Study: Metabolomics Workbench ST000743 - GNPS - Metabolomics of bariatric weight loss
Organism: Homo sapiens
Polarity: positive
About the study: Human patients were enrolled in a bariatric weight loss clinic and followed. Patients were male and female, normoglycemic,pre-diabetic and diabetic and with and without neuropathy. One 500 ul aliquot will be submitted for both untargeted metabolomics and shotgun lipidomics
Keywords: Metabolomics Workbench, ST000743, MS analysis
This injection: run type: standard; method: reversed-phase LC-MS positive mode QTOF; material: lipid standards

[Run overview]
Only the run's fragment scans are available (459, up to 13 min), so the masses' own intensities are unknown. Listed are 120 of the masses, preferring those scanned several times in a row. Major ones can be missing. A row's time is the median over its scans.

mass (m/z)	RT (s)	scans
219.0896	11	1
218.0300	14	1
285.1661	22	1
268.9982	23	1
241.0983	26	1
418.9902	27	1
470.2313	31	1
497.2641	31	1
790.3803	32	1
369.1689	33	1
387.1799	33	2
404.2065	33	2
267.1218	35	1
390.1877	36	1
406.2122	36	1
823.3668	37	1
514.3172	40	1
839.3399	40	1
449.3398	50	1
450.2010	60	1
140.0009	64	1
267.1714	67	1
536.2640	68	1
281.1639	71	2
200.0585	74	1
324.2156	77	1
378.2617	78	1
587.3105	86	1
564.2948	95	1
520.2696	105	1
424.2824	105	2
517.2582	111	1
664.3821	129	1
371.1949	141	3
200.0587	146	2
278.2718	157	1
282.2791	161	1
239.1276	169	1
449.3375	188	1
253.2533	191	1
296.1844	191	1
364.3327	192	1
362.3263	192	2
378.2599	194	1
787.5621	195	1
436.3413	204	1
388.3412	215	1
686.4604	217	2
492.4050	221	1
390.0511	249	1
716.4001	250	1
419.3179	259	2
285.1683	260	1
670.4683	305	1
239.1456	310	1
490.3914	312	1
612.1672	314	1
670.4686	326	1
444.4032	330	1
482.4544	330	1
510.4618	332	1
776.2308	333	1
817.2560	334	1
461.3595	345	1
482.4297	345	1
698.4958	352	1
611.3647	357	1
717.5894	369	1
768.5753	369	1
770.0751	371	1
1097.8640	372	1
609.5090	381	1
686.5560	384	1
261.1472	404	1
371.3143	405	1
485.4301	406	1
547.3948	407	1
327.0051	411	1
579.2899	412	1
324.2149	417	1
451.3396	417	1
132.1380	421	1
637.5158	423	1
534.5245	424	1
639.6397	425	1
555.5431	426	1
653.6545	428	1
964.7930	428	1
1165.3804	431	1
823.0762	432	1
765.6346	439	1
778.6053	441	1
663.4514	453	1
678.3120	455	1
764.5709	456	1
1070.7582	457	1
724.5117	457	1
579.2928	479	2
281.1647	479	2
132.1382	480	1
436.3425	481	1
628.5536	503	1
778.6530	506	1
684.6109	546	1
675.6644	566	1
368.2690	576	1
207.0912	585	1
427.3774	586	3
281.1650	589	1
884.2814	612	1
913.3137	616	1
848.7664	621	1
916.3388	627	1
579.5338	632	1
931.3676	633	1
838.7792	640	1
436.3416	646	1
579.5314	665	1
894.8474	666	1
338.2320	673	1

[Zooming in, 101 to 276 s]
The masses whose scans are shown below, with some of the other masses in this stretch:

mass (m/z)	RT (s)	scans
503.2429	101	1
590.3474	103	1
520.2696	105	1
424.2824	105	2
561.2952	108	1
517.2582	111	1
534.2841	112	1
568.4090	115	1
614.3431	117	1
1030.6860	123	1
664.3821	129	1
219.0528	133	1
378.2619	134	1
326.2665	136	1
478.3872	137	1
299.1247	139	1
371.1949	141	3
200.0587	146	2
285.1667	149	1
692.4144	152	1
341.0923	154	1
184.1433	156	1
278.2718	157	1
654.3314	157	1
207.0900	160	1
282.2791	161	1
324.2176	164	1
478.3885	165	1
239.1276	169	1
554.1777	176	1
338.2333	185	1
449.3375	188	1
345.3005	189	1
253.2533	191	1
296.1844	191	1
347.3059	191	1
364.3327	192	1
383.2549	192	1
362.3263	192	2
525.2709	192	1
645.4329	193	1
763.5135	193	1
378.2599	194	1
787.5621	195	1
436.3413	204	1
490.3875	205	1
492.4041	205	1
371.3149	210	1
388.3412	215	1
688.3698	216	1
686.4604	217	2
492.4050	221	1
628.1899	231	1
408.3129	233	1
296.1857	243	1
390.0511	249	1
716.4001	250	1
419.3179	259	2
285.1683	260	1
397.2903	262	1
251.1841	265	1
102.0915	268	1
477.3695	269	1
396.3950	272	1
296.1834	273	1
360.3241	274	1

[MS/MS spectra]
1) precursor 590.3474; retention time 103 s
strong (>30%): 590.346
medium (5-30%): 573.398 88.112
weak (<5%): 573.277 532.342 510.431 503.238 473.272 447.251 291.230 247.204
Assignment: Fragments with one fitting formula: 88.112 C5H14N+. Candidate ion formulas, none certain: C36H48NO6+ 0.13. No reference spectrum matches.

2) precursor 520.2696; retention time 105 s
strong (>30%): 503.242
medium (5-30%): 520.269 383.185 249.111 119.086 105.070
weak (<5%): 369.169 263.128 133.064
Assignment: Tentative composition C31H38NO6+. Confidence 0.58.
Fragment ions:
- 520.269 C31H38NO6+ precursor
- 503.242 C31H35O6+ loss of NH3
- 383.185 C23H27O5+
- 249.111 C14H17O4+
- 119.086 C9H11+
- 105.070 C8H9+

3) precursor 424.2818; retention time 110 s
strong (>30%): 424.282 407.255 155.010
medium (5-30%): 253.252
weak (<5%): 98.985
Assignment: Neutral losses: NH3 to 407.255. Candidate ion formulas, none certain: C20H43NO6P+ 0.80; C25H39NNaO3+ 0.10. If C20H43NO6P+: fragment formulas: 407.255 C20H40O6P+, 253.252 C17H33O+, 155.010 C3H8O5P+. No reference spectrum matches.

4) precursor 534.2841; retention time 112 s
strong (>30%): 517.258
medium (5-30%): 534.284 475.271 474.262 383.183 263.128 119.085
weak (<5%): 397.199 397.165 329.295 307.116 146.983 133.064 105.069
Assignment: Neutral losses: NH3 to 517.258. Fragments with one fitting formula: 119.085 C9H11+. Formula: undetermined. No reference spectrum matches.

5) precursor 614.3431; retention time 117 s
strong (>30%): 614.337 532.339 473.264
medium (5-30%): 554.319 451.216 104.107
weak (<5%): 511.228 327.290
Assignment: Neutral losses: C2H4O2 to 554.319. Fragments with one fitting formula: 104.107 C5H14NO+. Candidate ion formulas, none certain: C31H53NO9P+ 0.22. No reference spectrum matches.

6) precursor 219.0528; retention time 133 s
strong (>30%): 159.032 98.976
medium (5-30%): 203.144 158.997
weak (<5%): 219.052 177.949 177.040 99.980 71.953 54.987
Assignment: Likely metal adduct ion. Confidence 0.60.

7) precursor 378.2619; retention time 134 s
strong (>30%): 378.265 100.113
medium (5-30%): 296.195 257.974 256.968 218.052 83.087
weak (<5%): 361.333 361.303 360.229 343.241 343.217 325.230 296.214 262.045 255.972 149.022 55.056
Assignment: Tentative composition C22H36NO4+. A better scan would help confirm this. Confidence 0.78.
Fragment ions:
- 378.265 C22H36NO4+ precursor
- 100.113 C6H14N+

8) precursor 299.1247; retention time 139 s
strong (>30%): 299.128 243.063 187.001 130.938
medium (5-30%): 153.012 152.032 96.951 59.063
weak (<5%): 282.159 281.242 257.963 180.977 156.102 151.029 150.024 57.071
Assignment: C12H28O2PS2+; most likely C12H27O2PS2 as [M+H]+. No structure assigned. Confidence 0.93.
Chance of each structure for C12H27O2PS2 [M+H]+:
- 1-bis(butylsulfanyl)phosphoryloxybutane, CCCCOP(=O)(SCCCC)SCCCC: 0.08
- CC(C)COP(=O)(SCC(C)C)SCC(C)C: 0.08
- 2-bis(butan-2-ylsulfanyl)phosphoryloxybutane, CCC(C)OP(=O)(SC(C)CC)SC(C)CC: 0.03
- not listed: 0.81
Fragment ions:
- 299.128 C12H28O2PS2+ precursor
- 243.063 C8H20O2PS2+ loss of C4H8
- 187.001 C4H12O2PS2+
- 130.938 H4O2PS2+
- 96.951 H2O2PS+

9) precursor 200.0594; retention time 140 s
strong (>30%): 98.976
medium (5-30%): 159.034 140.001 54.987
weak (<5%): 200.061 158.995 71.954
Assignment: Reads as calcium adduct ion (CaC7H14NO3+). Confidence 0.58.

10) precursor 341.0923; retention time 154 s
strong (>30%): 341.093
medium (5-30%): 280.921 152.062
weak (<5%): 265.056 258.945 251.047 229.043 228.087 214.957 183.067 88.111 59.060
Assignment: Fragments with one fitting formula: 88.111 C5H14N+, 59.060 C2H7N2+. Formula: undetermined. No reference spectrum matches.

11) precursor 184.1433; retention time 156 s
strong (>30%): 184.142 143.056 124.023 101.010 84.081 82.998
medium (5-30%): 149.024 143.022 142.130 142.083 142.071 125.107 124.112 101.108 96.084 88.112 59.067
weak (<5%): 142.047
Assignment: Fragments with one fitting formula: 125.107 C7H13N2+, 124.112 C8H14N+, 101.108 C5H13N2+, 88.112 C5H14N+, 84.081 C5H10N+. Possible markers: 84.081 (lysine or pipecolate immonium). Formula: undetermined. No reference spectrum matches.

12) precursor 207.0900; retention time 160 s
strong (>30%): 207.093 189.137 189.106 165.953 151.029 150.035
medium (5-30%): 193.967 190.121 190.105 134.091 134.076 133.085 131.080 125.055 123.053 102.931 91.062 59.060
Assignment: Fragments with one fitting formula: 131.080 C5H11N2O2+, 59.060 C2H7N2+. Formula: undetermined. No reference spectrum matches.

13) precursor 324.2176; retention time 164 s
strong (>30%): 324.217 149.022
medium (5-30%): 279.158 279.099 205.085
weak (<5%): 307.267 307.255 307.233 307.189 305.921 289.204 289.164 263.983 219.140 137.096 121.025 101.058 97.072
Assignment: Tentative composition C18H30NO4+. A better scan would help confirm this. Confidence 0.89.
Chance of each structure for C18H26O4 [M+NH4]+:
- Dipentyl phthalate, CCCCCOC(=O)c1ccccc1C(=O)OCCCCC: 0.07
- 1-O-butyl 4-O-hexyl benzene-1,4-dicarboxylate, CCCCCCOC(=O)c1ccc(C(=O)OCCCC)cc1: 0.04
- not listed: 0.89
Fragment ions:
- 324.217 C18H30NO4+ precursor
- 307.189 C18H27O4+ loss of NH3
- 279.158 C16H23O4+ loss of C2H7N
- 149.022 C8H5O3+
- 137.096 C9H13O+

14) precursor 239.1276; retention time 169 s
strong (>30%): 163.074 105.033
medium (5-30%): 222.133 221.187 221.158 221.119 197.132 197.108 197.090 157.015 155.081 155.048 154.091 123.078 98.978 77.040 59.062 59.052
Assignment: Candidate ion formulas, none certain: C13H19O4+ 0.61. If right, neutral C13H18O4, [M+H]+. If C13H19O4+: assigned product ions: 163.074 C10H11O2+, 155.048 C11H7O+, 105.033 C7H5O+. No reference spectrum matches.

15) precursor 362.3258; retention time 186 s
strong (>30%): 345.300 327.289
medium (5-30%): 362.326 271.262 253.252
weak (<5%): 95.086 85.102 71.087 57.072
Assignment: Likely the lipid MG 17:0 (C20H40O4, [M+NH4]+). Confidence 0.83.
Fragment ions:
- 362.326 C20H44NO4+ precursor
- 345.300 C20H41O4+ loss of NH3
- 327.289 C20H39O3+ loss of H2O + NH3
- 271.262 C17H35O2+ loss of C3H9NO2
- 253.252 C17H33O+

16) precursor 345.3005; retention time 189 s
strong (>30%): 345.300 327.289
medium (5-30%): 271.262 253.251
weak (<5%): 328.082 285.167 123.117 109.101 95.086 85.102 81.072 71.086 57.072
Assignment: Appears at about the same time as scan 15, and together they fit one molecule, C20H40O4, as [M+NH4]+ there and [M+H]+ here. So this ion is probably C20H41O4+.
Fragment ions:
- 345.300 C20H41O4+ precursor
- 327.289 C20H39O3+ loss of H2O
- 271.262 C17H35O2+ loss of C3H6O2
- 253.251 C17H33O+ loss of C3H8O3
- 95.086 C7H11+
- 71.086 C5H11+

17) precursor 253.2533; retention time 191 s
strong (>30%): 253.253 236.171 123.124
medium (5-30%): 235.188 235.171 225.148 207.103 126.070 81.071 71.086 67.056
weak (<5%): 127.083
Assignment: Tentative composition C17H33O+. May be an in-source fragment.

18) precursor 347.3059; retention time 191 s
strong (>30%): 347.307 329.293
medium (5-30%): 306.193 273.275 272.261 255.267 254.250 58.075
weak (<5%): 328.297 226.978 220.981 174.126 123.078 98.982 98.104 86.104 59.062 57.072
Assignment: Tentative composition C20H41O4+. The selected precursor is its M+2 isotope peak.

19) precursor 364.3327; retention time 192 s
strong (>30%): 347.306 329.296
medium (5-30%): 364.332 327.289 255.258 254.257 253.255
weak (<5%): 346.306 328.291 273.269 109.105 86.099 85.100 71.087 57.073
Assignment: Neutral losses: NH3 to 347.306, H2O + NH3 to 329.296. Candidate ion formulas, none certain: C22H42N3O+ 0.96. If right, neutral C22H41N3O, [M+H]+. If C22H42N3O+: assigned product ions: 347.306 C22H39N2O+, 329.296 C22H37N2+, 254.257 C15H32N3+. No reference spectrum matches.

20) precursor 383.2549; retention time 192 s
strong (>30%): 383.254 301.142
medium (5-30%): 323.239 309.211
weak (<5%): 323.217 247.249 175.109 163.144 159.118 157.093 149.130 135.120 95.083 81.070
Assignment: Elutes with scan 15, and together they fit one molecule, C20H40O4, as [M+NH4]+ there and [M+K]+ here. So this ion is probably C20H40KO4+.

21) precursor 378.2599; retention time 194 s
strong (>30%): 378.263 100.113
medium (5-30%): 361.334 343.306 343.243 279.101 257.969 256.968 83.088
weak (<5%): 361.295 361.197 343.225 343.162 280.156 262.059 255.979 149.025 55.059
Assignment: Tentative composition C22H36NO4+. A better scan would help confirm this. Confidence 0.71.
Fragment ions:
- 378.263 C22H36NO4+ precursor
- 100.113 C6H14N+

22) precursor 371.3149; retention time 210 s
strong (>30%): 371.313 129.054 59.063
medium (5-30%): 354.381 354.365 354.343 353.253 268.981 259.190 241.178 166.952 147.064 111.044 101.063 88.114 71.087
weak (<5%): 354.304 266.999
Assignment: C22H43O4+; most likely C22H42O4 as [M+H]+. No structure assigned. Confidence 0.97. Class: Fatty Acyls.
Fragment ions:
- 371.313 C22H43O4+ precursor
- 259.190 C14H27O4+
- 241.178 C14H25O3+
- 147.064 C6H11O4+
- 129.054 C6H9O3+
- 111.044 C6H7O2+
- 71.087 C5H11+

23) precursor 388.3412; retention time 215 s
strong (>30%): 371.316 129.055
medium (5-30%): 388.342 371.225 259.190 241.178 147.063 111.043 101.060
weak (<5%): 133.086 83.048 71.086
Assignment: Ion formula C22H46NO4+; adduct and structure open. Confidence 1.00. Class: Fatty Acyls.
Fragment ions:
- 388.342 C22H46NO4+ precursor
- 371.316 C22H43O4+ loss of NH3
- 259.190 C14H27O4+
- 129.055 C6H9O3+
- 111.043 C6H7O2+
- 101.060 C5H9O2+

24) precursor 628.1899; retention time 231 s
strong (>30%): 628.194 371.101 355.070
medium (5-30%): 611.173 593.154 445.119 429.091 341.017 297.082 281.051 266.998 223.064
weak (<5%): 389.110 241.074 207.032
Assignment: Formula: undetermined. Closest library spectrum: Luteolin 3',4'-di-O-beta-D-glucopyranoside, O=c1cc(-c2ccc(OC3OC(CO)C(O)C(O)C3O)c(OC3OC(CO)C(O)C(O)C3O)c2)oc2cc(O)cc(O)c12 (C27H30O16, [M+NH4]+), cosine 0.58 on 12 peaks; too weak to name it.

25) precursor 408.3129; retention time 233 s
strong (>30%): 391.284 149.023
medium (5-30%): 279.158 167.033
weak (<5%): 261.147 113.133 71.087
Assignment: C24H42NO4+; most likely C24H38O4 as [M+NH4]+. No structure assigned. Confidence 0.96. Class: Benzene and substituted derivatives.
Fragment ions:
- 391.284 C24H39O4+ loss of NH3
- 279.158 C16H23O4+
- 167.033 C8H7O4+
- 149.023 C8H5O3+

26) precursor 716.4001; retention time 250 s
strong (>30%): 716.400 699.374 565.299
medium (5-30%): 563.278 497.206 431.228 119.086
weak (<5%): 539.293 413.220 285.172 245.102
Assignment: Neutral losses: NH3 to 699.374. Fragments with one fitting formula: 119.086 C9H11+. Candidate ion formulas, none certain: C36H62NO11S+ 0.10. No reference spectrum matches.

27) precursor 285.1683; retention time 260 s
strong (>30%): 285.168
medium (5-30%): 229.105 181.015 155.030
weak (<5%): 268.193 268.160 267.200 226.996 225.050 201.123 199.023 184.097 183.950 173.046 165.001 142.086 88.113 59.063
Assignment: Neutral losses: C4H8 to 229.105. Fragments with one fitting formula: 88.113 C5H14N+. Formula: undetermined. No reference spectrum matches.

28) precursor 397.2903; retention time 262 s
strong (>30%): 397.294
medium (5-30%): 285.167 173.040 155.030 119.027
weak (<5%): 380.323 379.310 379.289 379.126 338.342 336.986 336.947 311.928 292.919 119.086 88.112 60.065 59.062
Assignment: Fragments with one fitting formula: 119.086 C9H11+, 88.112 C5H14N+. Formula: undetermined. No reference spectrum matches.

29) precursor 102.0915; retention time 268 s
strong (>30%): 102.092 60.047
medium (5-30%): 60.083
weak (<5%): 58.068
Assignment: Tentative composition C5H12NO+.

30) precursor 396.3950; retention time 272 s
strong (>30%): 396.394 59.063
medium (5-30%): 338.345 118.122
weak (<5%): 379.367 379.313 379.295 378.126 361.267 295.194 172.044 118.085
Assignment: Tentative composition C24H50N3O+. Another ion of the same compound would help confirm this.

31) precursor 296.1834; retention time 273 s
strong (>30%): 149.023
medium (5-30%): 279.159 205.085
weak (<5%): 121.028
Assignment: [M+NH4]+ of C16H22O4; probably Dibutyl phthalate, CCCCOC(=O)c1ccccc1C(=O)OCCCC or a near isomer. Confidence 0.90. Class: Benzene and substituted derivatives.
Chance of each structure for C16H22O4 [M+NH4]+:
- Dibutyl phthalate, CCCCOC(=O)c1ccccc1C(=O)OCCCC: 0.45
- Diisobutyl phthalate, CC(C)COC(=O)c1ccccc1C(=O)OCC(C)C: 0.03
- not listed: 0.52
Fragment ions:
- 279.159 C16H23O4+ loss of NH3
- 149.023 C8H5O3+

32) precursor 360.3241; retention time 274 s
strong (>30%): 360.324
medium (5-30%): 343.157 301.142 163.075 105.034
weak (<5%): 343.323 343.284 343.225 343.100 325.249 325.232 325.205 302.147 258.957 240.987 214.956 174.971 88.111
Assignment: Tentative composition C22H43NNaO+. Another ion of the same compound would help confirm this.

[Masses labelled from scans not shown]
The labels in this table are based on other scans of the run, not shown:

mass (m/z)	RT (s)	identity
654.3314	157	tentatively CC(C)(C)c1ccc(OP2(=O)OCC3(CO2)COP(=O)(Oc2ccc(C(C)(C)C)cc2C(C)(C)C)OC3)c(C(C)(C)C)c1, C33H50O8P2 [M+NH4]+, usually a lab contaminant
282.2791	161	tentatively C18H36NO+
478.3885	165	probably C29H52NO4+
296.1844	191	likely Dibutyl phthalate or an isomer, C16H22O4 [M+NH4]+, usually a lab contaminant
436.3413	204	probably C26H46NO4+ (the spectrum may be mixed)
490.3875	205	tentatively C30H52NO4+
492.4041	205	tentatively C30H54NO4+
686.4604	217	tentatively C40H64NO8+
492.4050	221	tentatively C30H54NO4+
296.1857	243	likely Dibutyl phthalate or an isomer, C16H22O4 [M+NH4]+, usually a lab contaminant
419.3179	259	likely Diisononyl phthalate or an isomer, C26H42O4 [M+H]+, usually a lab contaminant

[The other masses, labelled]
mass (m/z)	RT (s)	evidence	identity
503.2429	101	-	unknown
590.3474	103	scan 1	unknown
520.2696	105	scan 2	tentatively C31H38NO6+
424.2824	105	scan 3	unknown
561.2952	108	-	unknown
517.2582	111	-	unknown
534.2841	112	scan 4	unknown
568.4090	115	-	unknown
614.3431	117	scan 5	unknown
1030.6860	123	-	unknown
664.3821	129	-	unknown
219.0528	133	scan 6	probably a metal adduct ion
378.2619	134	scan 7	tentatively C22H36NO4+
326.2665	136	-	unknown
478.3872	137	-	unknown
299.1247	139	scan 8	probably C12H27O2PS2 [M+H]+
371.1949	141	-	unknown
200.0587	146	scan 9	probably a calcium adduct ion
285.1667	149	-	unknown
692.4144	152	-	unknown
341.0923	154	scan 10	unknown
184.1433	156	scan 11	unknown
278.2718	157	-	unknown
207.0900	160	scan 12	unknown
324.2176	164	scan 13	tentatively C18H30NO4+
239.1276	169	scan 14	unknown
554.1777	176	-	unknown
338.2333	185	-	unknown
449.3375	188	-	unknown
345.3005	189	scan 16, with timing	probably [M+H]+ of the molecule that gives 362.3263 (likely MG 17:0)
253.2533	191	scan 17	tentatively C17H33O+
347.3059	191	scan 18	perhaps an isotope peak of C20H41O4+
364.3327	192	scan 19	unknown
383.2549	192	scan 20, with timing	probably [M+K]+ of the molecule that gives 362.3263 (likely MG 17:0)
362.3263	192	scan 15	likely MG 17:0, C20H40O4 [M+NH4]+
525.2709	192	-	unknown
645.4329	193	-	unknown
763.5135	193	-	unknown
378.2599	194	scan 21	tentatively C22H36NO4+
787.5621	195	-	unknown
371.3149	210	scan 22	probably C22H42O4 [M+H]+
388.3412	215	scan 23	C22H46NO4+
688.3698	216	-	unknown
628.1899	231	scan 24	unknown
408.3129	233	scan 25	probably C24H38O4 [M+NH4]+
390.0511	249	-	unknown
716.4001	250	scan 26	unknown
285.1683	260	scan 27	unknown
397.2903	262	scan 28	unknown
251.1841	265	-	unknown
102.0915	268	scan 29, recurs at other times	tentatively C5H12NO+ (perhaps background, or a peak's tail)
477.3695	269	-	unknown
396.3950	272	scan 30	tentatively C24H50N3O+
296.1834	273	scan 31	likely Dibutyl phthalate or an isomer, C16H22O4 [M+NH4]+, usually a lab contaminant
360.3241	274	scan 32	tentatively C22H43NNaO+

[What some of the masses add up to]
- At 192 s, 3 masses probably come from one molecule, likely MG 17:0 (C20H40O4): 362.3263 [M+NH4]+, 345.3005 [M+H]+ and 383.2549 [M+K]+.